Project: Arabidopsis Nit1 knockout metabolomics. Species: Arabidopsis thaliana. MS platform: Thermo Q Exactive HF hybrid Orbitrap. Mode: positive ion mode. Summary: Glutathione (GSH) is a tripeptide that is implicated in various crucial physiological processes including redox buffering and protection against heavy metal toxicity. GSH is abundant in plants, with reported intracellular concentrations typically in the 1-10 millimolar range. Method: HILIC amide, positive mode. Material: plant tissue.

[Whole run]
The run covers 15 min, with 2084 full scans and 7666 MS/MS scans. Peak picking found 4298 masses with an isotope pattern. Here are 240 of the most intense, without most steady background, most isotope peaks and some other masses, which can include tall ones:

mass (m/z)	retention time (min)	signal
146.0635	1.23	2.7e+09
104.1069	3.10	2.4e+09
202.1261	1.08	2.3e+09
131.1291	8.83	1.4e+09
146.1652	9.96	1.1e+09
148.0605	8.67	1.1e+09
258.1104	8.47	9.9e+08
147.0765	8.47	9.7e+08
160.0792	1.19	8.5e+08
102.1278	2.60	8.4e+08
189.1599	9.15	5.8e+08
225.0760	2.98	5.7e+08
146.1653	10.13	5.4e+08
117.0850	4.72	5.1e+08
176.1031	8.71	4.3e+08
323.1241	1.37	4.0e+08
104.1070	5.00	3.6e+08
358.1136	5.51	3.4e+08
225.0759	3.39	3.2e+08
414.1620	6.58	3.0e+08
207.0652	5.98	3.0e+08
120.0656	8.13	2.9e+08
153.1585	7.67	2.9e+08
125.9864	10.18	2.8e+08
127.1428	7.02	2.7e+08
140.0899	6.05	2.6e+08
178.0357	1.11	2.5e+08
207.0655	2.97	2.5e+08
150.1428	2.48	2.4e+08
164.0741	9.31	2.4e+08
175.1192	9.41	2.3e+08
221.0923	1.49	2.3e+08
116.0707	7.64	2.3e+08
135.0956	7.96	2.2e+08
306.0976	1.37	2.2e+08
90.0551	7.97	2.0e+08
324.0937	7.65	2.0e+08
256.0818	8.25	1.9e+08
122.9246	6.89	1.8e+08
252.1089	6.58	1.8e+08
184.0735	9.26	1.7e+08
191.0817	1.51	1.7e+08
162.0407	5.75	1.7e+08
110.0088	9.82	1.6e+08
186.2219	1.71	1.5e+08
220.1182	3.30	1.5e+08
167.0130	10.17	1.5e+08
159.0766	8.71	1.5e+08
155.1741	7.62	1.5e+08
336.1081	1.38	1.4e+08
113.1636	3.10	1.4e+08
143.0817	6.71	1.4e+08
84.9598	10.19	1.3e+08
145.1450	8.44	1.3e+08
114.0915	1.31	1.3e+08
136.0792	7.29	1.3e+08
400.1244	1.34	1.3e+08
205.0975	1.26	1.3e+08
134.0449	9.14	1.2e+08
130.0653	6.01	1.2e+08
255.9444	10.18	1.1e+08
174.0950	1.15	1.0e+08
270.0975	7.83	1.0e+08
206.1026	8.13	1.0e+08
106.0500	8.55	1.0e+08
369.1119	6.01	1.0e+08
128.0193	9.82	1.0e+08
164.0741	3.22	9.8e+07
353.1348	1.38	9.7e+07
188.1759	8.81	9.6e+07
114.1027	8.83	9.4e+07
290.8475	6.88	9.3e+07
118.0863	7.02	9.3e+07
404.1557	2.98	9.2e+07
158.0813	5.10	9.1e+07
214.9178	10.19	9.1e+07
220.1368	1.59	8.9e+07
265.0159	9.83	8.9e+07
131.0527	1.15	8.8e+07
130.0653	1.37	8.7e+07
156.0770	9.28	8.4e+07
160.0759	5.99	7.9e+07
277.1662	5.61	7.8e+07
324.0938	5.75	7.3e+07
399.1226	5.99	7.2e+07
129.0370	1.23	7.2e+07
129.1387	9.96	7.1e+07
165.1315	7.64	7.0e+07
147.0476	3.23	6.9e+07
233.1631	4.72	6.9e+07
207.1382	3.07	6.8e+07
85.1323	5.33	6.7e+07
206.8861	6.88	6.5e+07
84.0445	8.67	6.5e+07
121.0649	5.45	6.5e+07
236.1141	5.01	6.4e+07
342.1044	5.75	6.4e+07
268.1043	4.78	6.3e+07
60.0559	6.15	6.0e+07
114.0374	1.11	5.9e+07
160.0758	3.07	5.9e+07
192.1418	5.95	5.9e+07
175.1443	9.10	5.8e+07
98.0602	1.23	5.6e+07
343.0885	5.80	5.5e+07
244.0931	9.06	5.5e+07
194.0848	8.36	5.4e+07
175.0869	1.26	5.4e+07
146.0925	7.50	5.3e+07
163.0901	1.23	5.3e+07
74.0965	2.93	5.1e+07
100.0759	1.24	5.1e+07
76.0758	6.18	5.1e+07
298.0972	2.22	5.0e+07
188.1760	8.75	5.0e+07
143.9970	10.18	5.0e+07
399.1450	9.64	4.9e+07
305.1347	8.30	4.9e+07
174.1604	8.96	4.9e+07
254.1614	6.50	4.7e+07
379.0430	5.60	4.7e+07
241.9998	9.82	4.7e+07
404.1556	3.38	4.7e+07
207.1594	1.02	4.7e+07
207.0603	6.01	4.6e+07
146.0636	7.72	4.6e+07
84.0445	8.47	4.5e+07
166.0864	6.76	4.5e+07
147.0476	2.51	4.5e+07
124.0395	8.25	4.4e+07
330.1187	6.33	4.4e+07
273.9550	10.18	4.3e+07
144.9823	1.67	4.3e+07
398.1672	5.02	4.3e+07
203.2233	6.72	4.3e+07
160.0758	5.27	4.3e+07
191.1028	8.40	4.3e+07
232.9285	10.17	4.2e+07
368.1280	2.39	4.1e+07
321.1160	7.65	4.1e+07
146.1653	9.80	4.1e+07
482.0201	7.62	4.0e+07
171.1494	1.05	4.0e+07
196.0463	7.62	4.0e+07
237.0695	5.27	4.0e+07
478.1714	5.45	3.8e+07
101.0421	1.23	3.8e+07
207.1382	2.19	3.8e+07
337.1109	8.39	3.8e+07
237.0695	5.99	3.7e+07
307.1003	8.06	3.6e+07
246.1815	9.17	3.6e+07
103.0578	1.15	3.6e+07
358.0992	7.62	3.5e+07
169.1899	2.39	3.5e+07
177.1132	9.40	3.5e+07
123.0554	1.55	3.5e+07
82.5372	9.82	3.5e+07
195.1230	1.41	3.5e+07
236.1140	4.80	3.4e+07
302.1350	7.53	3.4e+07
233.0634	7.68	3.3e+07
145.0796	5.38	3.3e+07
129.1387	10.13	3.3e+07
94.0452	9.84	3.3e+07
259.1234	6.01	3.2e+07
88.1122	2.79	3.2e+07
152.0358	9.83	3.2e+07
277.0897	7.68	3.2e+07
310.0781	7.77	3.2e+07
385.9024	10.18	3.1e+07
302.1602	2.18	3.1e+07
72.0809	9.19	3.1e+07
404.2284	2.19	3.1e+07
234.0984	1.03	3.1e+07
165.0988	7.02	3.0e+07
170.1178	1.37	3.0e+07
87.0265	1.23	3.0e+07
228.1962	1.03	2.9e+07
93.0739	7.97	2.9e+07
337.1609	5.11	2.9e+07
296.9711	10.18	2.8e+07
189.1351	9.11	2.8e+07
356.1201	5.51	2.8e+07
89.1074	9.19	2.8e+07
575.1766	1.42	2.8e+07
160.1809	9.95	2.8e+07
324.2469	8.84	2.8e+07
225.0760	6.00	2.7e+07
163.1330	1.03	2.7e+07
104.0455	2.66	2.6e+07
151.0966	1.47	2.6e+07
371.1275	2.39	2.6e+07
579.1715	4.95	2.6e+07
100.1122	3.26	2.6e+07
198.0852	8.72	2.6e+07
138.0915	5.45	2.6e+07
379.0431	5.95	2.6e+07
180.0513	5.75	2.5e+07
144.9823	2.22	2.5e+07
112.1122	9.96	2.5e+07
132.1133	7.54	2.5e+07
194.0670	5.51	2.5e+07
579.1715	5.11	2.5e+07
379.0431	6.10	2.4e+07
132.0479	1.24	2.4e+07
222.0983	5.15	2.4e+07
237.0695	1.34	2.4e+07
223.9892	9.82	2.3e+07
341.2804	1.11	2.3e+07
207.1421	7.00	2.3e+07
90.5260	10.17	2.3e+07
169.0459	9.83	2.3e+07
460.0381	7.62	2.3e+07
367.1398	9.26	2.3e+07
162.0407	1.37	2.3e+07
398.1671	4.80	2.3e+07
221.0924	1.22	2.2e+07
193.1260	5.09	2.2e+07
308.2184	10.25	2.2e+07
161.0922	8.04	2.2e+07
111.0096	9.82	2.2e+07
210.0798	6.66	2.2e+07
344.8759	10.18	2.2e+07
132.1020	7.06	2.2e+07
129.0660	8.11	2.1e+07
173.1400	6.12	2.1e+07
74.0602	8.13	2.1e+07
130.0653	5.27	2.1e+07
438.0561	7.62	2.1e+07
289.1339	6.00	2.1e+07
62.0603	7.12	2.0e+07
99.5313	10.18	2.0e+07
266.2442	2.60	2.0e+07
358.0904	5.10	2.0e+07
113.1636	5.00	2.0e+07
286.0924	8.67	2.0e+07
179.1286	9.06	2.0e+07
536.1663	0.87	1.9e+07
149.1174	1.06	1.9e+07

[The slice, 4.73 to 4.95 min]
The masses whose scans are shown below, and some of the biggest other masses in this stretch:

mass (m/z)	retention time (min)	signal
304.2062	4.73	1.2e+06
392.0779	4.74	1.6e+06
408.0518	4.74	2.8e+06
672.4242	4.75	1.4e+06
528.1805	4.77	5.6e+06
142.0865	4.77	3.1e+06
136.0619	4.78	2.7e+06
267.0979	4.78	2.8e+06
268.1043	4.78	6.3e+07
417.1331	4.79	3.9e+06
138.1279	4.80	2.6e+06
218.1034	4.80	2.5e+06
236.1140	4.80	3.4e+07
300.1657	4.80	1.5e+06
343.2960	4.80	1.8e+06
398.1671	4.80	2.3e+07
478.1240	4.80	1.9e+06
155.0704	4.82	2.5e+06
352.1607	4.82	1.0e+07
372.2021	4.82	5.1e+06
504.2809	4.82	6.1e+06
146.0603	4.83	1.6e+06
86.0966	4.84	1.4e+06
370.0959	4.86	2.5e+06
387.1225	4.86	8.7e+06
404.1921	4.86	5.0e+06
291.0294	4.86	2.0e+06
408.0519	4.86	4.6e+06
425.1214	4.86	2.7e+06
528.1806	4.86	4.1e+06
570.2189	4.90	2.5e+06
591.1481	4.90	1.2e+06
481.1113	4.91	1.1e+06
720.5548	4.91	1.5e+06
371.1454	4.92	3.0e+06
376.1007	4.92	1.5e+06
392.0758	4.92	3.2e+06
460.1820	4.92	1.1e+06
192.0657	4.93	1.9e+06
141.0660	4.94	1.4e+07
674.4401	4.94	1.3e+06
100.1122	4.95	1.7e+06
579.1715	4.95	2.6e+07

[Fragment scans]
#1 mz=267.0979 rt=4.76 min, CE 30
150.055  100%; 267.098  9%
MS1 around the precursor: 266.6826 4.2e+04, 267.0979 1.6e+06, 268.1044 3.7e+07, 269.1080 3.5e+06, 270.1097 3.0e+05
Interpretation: C12H15N2O5+; most likely C12H14N2O5 as [M+H]+. No structure assigned. Confidence 0.98.
Peaks:
- 150.055 = C8H8NO2+
- 267.098 = C12H15N2O5+ precursor
Chance of each structure for C12H14N2O5 [M+H]+:
- O=C(O)CCC(=O)NC(Cc1ccncc1)C(=O)O (in silico) (16%)
- something else (84%)

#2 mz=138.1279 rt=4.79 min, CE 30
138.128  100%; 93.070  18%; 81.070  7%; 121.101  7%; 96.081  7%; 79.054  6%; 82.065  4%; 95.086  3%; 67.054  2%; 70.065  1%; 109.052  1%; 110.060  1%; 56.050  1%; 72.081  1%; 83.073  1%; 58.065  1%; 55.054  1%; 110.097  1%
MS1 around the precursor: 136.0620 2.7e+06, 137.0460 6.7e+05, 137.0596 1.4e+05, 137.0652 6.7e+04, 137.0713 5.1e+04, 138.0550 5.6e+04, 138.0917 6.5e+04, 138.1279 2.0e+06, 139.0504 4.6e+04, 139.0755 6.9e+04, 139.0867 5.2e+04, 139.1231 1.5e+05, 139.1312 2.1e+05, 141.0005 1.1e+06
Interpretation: The ion is C9H16N+. Confidence 0.98.
Peaks:
- 55.054 = C4H7+ (loss of C5H9N)
- 56.050 = C3H6N+ (loss of C6H10)
- 58.065 = C3H8N+ (loss of C6H8)
- 67.054 = C5H7+ (loss of C4H9N)
- 70.065 = C4H8N+ (loss of C5H8)
- 72.081 = C4H10N+ (loss of C5H6)
- 79.054 = C6H7+ (loss of C3H9N)
- 81.070 = C6H9+ (loss of C3H7N)
- 82.065 = C5H8N+ (loss of C4H8)
- 93.070 = C7H9+ (loss of C2H7N)
- 95.086 = C7H11+ (loss of C2H5N)
- 96.081 = C6H10N+ (loss of C3H6)
- 110.097 = C7H12N+ (loss of C2H4)
- 121.101 = C9H13+ (loss of NH3)
- 138.128 = C9H16N+ precursor

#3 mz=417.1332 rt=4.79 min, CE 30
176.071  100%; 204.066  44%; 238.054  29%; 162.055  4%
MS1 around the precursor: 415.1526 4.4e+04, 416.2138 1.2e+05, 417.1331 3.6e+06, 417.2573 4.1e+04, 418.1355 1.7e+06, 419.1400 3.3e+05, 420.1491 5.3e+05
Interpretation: No formula scored well. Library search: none.

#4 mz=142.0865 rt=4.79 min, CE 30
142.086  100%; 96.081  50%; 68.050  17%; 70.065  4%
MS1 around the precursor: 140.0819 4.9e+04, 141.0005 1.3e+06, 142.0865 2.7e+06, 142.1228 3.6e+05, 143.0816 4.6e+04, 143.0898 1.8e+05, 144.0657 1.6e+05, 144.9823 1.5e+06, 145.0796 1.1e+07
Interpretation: The ion is C7H12NO2+. Confidence 1.00. Class: Carboxylic acids and derivatives.
Peaks:
- 68.050 = C4H6N+ (loss of C3H6O2)
- 70.065 = C4H8N+ (loss of C3H4O2)
- 96.081 = C6H10N+ (loss of CH2O2)
- 142.086 = C7H12NO2+ precursor

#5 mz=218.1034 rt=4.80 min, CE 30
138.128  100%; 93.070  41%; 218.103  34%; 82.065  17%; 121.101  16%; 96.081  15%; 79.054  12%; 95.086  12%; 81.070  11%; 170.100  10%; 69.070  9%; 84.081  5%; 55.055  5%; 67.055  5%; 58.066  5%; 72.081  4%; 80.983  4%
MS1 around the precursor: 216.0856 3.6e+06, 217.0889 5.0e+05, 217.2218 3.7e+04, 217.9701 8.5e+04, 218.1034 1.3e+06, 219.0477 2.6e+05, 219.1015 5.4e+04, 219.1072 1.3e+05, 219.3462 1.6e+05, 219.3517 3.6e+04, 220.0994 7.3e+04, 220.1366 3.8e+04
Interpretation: C10H20NS2+; most likely C10H19NS2 as [M+H]+. No structure assigned. Confidence 0.86.
Peaks:
- 55.055 = C4H7+
- 58.066 = C3H8N+
- 67.055 = C5H7+
- 69.070 = C5H9+
- 72.081 = C4H10N+
- 79.054 = C6H7+
- 80.983 = CH5S2+
- 81.070 = C6H9+
- 82.065 = C5H8N+
- 84.081 = C5H10N+
- 93.070 = C7H9+
- 95.086 = C7H11+
- 96.081 = C6H10N+
- 121.101 = C9H13+
- 138.128 = C9H16N+ (loss of CH4S2)
- 170.100 = C9H16NS+ (loss of CH4S)
- 218.103 = C10H20NS2+ precursor

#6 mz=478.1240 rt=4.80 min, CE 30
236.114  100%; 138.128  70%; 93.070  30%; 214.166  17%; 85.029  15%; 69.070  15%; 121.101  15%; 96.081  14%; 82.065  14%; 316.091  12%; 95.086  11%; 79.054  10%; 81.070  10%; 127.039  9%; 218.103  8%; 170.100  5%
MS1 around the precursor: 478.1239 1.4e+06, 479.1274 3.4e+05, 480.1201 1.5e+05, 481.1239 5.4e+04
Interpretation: [M+H]+ of C16H31NO9S3; best candidate, uncertain: (Methylsulfanyl)octyl glucosinolate, CSCCCCCCCCC(=NOS(=O)(=O)O)SC1OC(CO)C(O)C(O)C1O. Confidence 0.53. Class: Organooxygen compounds.
Peaks:
- 69.070 = C5H9+
- 79.054 = C6H7+
- 81.070 = C6H9+
- 82.065 = C5H8N+
- 85.029 = C4H5O2+
- 93.070 = C7H9+
- 95.086 = C7H11+
- 96.081 = C6H10N+
- 121.101 = C9H13+
- 127.039 = C6H7O3+
- 138.128 = C9H16N+
- 170.100 = C9H16NS+
Chance of each structure for C16H31NO9S3 [M+H]+:
- (Methylsulfanyl)octyl glucosinolate, CSCCCCCCCCC(=NOS(=O)(=O)O)SC1OC(CO)C(O)C(O)C1O (53%)
- something else (47%)

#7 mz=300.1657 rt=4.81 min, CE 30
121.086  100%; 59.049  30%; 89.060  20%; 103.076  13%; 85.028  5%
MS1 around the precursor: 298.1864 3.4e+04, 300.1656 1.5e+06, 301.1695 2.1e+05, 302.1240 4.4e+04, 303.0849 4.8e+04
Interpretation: The ion is C11H26NO8+. Confidence 1.00.
Peaks:
- 59.049 = C3H7O+
- 85.028 = C4H5O2+
- 89.060 = C4H9O2+
- 103.076 = C5H11O2+
- 121.086 = C5H13O3+

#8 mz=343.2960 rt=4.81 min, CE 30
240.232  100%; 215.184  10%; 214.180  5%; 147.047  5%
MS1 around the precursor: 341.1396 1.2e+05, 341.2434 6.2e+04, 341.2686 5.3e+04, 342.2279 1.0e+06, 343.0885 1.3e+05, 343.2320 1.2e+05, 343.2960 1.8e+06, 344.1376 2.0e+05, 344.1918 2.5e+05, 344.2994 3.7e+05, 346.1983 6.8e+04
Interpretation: The ion is C19H39N2O3+. Confidence 1.00. Class: Carboxylic acids and derivatives.
Peaks:
- 214.180 = C12H24NO2+
- 240.232 = C15H30NO+

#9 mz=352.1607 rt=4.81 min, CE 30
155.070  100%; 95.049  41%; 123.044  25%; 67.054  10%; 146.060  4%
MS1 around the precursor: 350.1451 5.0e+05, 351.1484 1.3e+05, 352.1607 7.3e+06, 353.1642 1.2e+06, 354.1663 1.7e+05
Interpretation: The ion is C14H26NO9+. Confidence 1.00.
Peaks:
- 67.054 = C5H7+
- 95.049 = C6H7O+
- 123.044 = C7H7O2+
- 155.070 = C8H11O3+

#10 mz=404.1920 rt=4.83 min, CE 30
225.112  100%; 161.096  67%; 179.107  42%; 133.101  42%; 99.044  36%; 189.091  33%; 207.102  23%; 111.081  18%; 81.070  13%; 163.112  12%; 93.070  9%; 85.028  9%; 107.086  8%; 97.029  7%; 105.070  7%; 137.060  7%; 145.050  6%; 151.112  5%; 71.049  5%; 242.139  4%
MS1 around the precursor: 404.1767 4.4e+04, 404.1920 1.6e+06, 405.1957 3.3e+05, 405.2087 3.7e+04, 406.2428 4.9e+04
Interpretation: C18H30NO9+; most likely C18H26O9 as [M+NH4]+. No structure assigned. Confidence 1.00.
Peaks:
- 71.049 = C4H7O+
- 81.070 = C6H9+
- 85.028 = C4H5O2+
- 93.070 = C7H9+
- 97.029 = C5H5O2+
- 99.044 = C5H7O2+
- 105.070 = C8H9+
- 107.086 = C8H11+
- 111.081 = C7H11O+
- 133.101 = C10H13+
- 137.060 = C8H9O2+
- 145.050 = C6H9O4+
- 151.112 = C10H15O+
- 161.096 = C11H13O+
- 163.112 = C11H15O+
- 179.107 = C11H15O2+
- 189.091 = C12H13O2+
- 207.102 = C12H15O3+
- 225.112 = C12H17O4+
- 242.139 = C12H20NO4+

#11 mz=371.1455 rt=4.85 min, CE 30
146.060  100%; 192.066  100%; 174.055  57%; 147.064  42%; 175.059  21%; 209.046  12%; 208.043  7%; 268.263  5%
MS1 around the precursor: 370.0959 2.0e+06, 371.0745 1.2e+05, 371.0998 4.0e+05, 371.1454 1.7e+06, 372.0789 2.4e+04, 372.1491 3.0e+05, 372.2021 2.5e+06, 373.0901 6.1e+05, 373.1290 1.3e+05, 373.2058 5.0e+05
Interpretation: C16H23N2O8+; most likely C16H19NO8 as [M+NH4]+. No structure assigned. Confidence 0.97.
Peaks:
- 146.060 = C9H8NO+
- 174.055 = C10H8NO2+
- 192.066 = C10H10NO3+
Chance of each structure for C16H19NO8 [M+NH4]+:
- 2-oxindole-3-acetyl-glucose, O=C(CC1C(=O)Nc2ccccc21)OC1OC(CO)C(O)C(O)C1O (35%)
- O=C(O)Cc1cn(OC2OC(CO)C(O)C(O)C2O)c2ccccc12 (3%)
- O=C(O)CC1C(=O)N(C2OC(CO)C(O)C(O)C2O)c2ccccc21 (3%)
- something else (59%)

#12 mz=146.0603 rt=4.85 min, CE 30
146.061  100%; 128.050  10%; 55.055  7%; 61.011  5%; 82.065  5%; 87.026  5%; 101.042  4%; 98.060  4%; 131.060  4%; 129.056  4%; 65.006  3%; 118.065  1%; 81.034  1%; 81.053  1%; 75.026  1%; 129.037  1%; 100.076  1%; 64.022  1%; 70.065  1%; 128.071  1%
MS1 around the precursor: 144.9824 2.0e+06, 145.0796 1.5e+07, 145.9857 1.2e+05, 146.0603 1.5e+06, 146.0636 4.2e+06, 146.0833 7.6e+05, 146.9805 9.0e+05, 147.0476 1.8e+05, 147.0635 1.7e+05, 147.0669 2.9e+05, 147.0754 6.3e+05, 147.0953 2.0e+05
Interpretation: The ion is C9H8NO+. May be an in-source fragment. The spectrum may be mixed.

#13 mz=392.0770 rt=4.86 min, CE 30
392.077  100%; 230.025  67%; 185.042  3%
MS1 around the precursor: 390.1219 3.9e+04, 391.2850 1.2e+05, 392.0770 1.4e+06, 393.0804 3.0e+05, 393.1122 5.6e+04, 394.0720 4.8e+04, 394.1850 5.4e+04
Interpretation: Elutes with scan 11, and the two masses fit one molecule, C16H19NO8, as [M+NH4]+ there and [M+K]+ here. From this scan alone: C16H19NNaO7S+; most likely C16H19NO7S as [M+Na]+. No structure assigned. This ion alone may not settle the call. Confidence 0.89.
Peaks:
- 230.025 = C10H9NNaO2S+
- 392.077 = C16H19NNaO7S+ precursor

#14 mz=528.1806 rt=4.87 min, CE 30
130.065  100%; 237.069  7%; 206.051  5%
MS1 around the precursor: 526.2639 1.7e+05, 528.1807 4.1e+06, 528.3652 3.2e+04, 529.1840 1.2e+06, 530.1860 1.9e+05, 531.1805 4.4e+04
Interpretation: Ion formula probably C26H30N3O7S+. Confidence 0.51.
Peaks:
- 130.065 = C9H8N+

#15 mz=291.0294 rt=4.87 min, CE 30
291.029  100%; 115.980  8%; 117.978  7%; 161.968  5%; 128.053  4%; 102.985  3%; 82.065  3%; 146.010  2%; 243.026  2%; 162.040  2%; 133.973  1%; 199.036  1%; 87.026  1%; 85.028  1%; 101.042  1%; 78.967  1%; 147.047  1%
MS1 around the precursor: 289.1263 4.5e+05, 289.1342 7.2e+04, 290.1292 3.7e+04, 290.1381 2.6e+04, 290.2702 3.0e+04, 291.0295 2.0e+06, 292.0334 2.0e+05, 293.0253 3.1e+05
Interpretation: Losses from the precursor: CH4S to 243.026. Fragments with one fitting formula: 85.028 C4H5O2+, 82.065 C5H8N+. No formula scored well. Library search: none.

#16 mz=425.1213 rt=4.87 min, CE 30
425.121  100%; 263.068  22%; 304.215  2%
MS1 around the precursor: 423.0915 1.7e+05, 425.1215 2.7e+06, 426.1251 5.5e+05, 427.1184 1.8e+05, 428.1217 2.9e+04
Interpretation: Comes out with scan 10, and together they fit one molecule, C18H26O9, as [M+NH4]+ there and [M+K]+ here. That would make the ion C18H26KO9+.
Peaks:
- 263.068 = C12H16KO4+
- 425.121 = C18H26KO9+ precursor

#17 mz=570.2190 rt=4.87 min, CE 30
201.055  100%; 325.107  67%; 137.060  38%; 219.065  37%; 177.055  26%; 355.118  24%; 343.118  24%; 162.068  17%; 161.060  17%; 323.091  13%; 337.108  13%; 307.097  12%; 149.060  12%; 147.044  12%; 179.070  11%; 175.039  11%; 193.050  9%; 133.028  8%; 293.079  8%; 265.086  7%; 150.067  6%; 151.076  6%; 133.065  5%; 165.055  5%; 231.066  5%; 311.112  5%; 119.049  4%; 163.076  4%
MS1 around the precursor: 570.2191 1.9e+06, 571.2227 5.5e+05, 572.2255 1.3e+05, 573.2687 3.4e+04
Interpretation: C26H36NO13+; most likely C26H32O13 as [M+NH4]+. No structure assigned. Confidence 0.99.
Peaks:
- 119.049 = C8H7O+
- 133.028 = C8H5O2+
- 133.065 = C9H9O+
- 137.060 = C8H9O2+
- 147.044 = C9H7O2+
- 149.060 = C9H9O2+
- 151.076 = C9H11O2+
- 161.060 = C10H9O2+
- 162.068 = C10H10O2+•
- 163.076 = C10H11O2+
- 165.055 = C9H9O3+
- 175.039 = C10H7O3+
- 177.055 = C10H9O3+
- 179.070 = C10H11O3+
- 193.050 = C10H9O4+
- 201.055 = C12H9O3+
- 219.065 = C12H11O4+
- 231.066 = C13H11O4+
- 265.086 = C17H13O3+
- 307.097 = C19H15O4+
- 311.112 = C15H19O7+
- 343.118 = C19H19O6+
Chance of each structure for C26H32O13 [M+NH4]+:
- COc1cc(C=CC(=O)O)ccc1OC(CO)C(O)c1ccc(OC2OC(CO)C(O)C(O)C2O)c(OC)c1 (8%)
- COc1cc(C(OC2OC(CO)C(O)C(O)C2O)C(CO)Oc2ccc(C=CC(=O)O)cc2OC)ccc1O (in silico) (5%)
- something else (87%)

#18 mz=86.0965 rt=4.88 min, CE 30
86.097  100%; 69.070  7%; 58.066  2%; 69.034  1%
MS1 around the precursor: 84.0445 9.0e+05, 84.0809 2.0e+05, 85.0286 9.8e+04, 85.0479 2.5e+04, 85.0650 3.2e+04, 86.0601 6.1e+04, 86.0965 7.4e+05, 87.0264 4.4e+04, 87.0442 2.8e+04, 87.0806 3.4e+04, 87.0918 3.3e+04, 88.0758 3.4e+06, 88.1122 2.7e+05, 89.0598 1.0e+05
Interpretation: C5H12N+; most likely C5H11N as [M+H]+. No structure assigned. Confidence 0.90.
Peaks:
- 58.066 = C3H8N+ (loss of C2H4)
- 69.070 = C5H9+ (loss of NH3)
- 86.097 = C5H12N+ precursor
Chance of each structure for C5H11N [M+H]+:
- Piperidine, C1CCNCC1 (20%)
- 3-methylbutan-1-imine, CC(C)CC=N (10%)
- 2-methylbutan-1-imine, CCC(C)C=N (4%)
- something else (66%)

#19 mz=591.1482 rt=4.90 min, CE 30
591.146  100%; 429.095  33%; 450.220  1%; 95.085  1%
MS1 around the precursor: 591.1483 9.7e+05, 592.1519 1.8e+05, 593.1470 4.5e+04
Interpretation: Elutes with scan 17, and the two masses fit one molecule, C26H32O13, as [M+NH4]+ there and [M+K]+ here. Without that clue: Ion formula probably C29H28NaO12+. A better scan would help confirm this. Confidence 0.80.
Peaks:
- 95.085 = C7H11+
- 429.095 = C23H18NaO7+
- 591.146 = C29H28NaO12+ precursor

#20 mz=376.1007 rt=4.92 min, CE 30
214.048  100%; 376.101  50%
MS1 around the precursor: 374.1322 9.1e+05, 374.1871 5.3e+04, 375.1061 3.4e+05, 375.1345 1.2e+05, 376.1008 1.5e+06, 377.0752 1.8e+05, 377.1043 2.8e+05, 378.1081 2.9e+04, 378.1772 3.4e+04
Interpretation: Comes out with scan 11, and together they fit one molecule, C16H19NO8, as [M+NH4]+ there and [M+Na]+ here. The ion is then C16H19NNaO8+.
Peaks:
- 214.048 = C10H9NNaO3+
- 376.101 = C16H19NNaO8+ precursor
Chance of each structure for C16H19NO8 [M+Na]+:
- 2-oxindole-3-acetyl-glucose, O=C(CC1C(=O)Nc2ccccc21)OC1OC(CO)C(O)C(O)C1O (25%)
- something else (75%)

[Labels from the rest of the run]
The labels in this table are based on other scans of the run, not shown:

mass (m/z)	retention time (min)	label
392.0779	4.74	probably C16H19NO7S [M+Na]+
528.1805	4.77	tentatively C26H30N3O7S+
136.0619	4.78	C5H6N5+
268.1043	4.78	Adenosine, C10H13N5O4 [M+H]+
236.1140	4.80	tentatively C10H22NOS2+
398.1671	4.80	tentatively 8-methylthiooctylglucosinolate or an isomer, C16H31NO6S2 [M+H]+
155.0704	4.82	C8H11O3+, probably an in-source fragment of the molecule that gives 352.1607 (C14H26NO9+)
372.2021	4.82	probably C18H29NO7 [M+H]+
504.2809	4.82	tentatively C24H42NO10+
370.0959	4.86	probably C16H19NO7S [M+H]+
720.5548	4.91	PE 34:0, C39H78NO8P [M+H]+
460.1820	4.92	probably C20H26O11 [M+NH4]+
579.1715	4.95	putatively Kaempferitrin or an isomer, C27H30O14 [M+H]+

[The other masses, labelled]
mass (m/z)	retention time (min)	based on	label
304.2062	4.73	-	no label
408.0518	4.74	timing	probably [M+K]+ of the molecule that gives 392.0779 (C16H19NO7S)
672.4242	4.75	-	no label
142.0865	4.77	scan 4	C7H12NO2+
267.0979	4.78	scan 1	probably C12H14N2O5 [M+H]+
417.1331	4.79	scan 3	no label
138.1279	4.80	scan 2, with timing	C9H16N+, probably an in-source fragment of the molecule that gives 478.1240 (tentatively (Methylsulfanyl)octyl glucosinolate)
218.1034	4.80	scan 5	probably C10H19NS2 [M+H]+
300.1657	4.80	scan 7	C11H26NO8+
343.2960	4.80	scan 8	C19H39N2O3+
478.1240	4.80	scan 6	tentatively (Methylsulfanyl)octyl glucosinolate, C16H31NO9S3 [M+H]+
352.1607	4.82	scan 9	C14H26NO9+
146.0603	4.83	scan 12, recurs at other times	probably C9H8NO+ (the spectrum may be mixed) (perhaps background, or a peak's tail)
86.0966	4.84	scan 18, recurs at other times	probably C5H11N [M+H]+ (perhaps background, or a peak's tail)
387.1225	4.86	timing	probably [M+NH4]+ of the molecule that gives 370.0959 (C16H19NO7S)
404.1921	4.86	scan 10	probably C18H26O9 [M+NH4]+
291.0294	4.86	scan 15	no label
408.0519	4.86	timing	probably [M+K]+ of the molecule that gives 370.0959 (C16H19NO7S)
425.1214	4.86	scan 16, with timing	probably [M+K]+ of the molecule that gives 404.1921 (C18H26O9)
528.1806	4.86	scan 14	tentatively C26H30N3O7S+
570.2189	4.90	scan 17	probably C26H32O13 [M+NH4]+
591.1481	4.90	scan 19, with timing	tentatively C29H28NaO12+, though it may just be [M+K]+ of the molecule that gives 570.2189 (C26H32O13)
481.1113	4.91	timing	probably [M+K]+ of the molecule that gives 460.1820 (C20H26O11)
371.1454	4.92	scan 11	probably C16H19NO8 [M+NH4]+
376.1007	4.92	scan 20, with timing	probably [M+Na]+ of the molecule that gives 371.1454 (C16H19NO8)
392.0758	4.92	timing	probably [M+K]+ of the molecule that gives 371.1454 (C16H19NO8)
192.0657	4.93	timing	probably an in-source fragment of the molecule that gives 371.1454 (C16H19NO8)
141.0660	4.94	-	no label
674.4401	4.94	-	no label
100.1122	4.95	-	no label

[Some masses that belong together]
- At 4.74 min, 2 masses probably come from one molecule, C16H19NO7S: 392.0779 [M+Na]+ and 408.0518 [M+K]+.
- At 4.80 min, 2 masses probably come from one molecule, tentatively (Methylsulfanyl)octyl glucosinolate (C16H31NO9S3): 478.1240 [M+H]+ and 138.1279 fragment.
- At 4.86 min, 2 masses probably come from one molecule, C18H26O9: 404.1921 [M+NH4]+ and 425.1214 [M+K]+.
- At 4.86 min, 3 masses probably come from one molecule, C16H19NO7S: 370.0959 [M+H]+, 387.1225 [M+NH4]+ and 408.0519 [M+K]+.
- At 4.92 min, 4 masses probably come from one molecule, C16H19NO8: 371.1454 [M+NH4]+, 376.1007 [M+Na]+, 392.0758 [M+K]+ and 192.0657 fragment.
- At 4.92 min, 2 masses probably come from one molecule, C20H26O11: 460.1820 [M+NH4]+ and 481.1113 [M+K]+.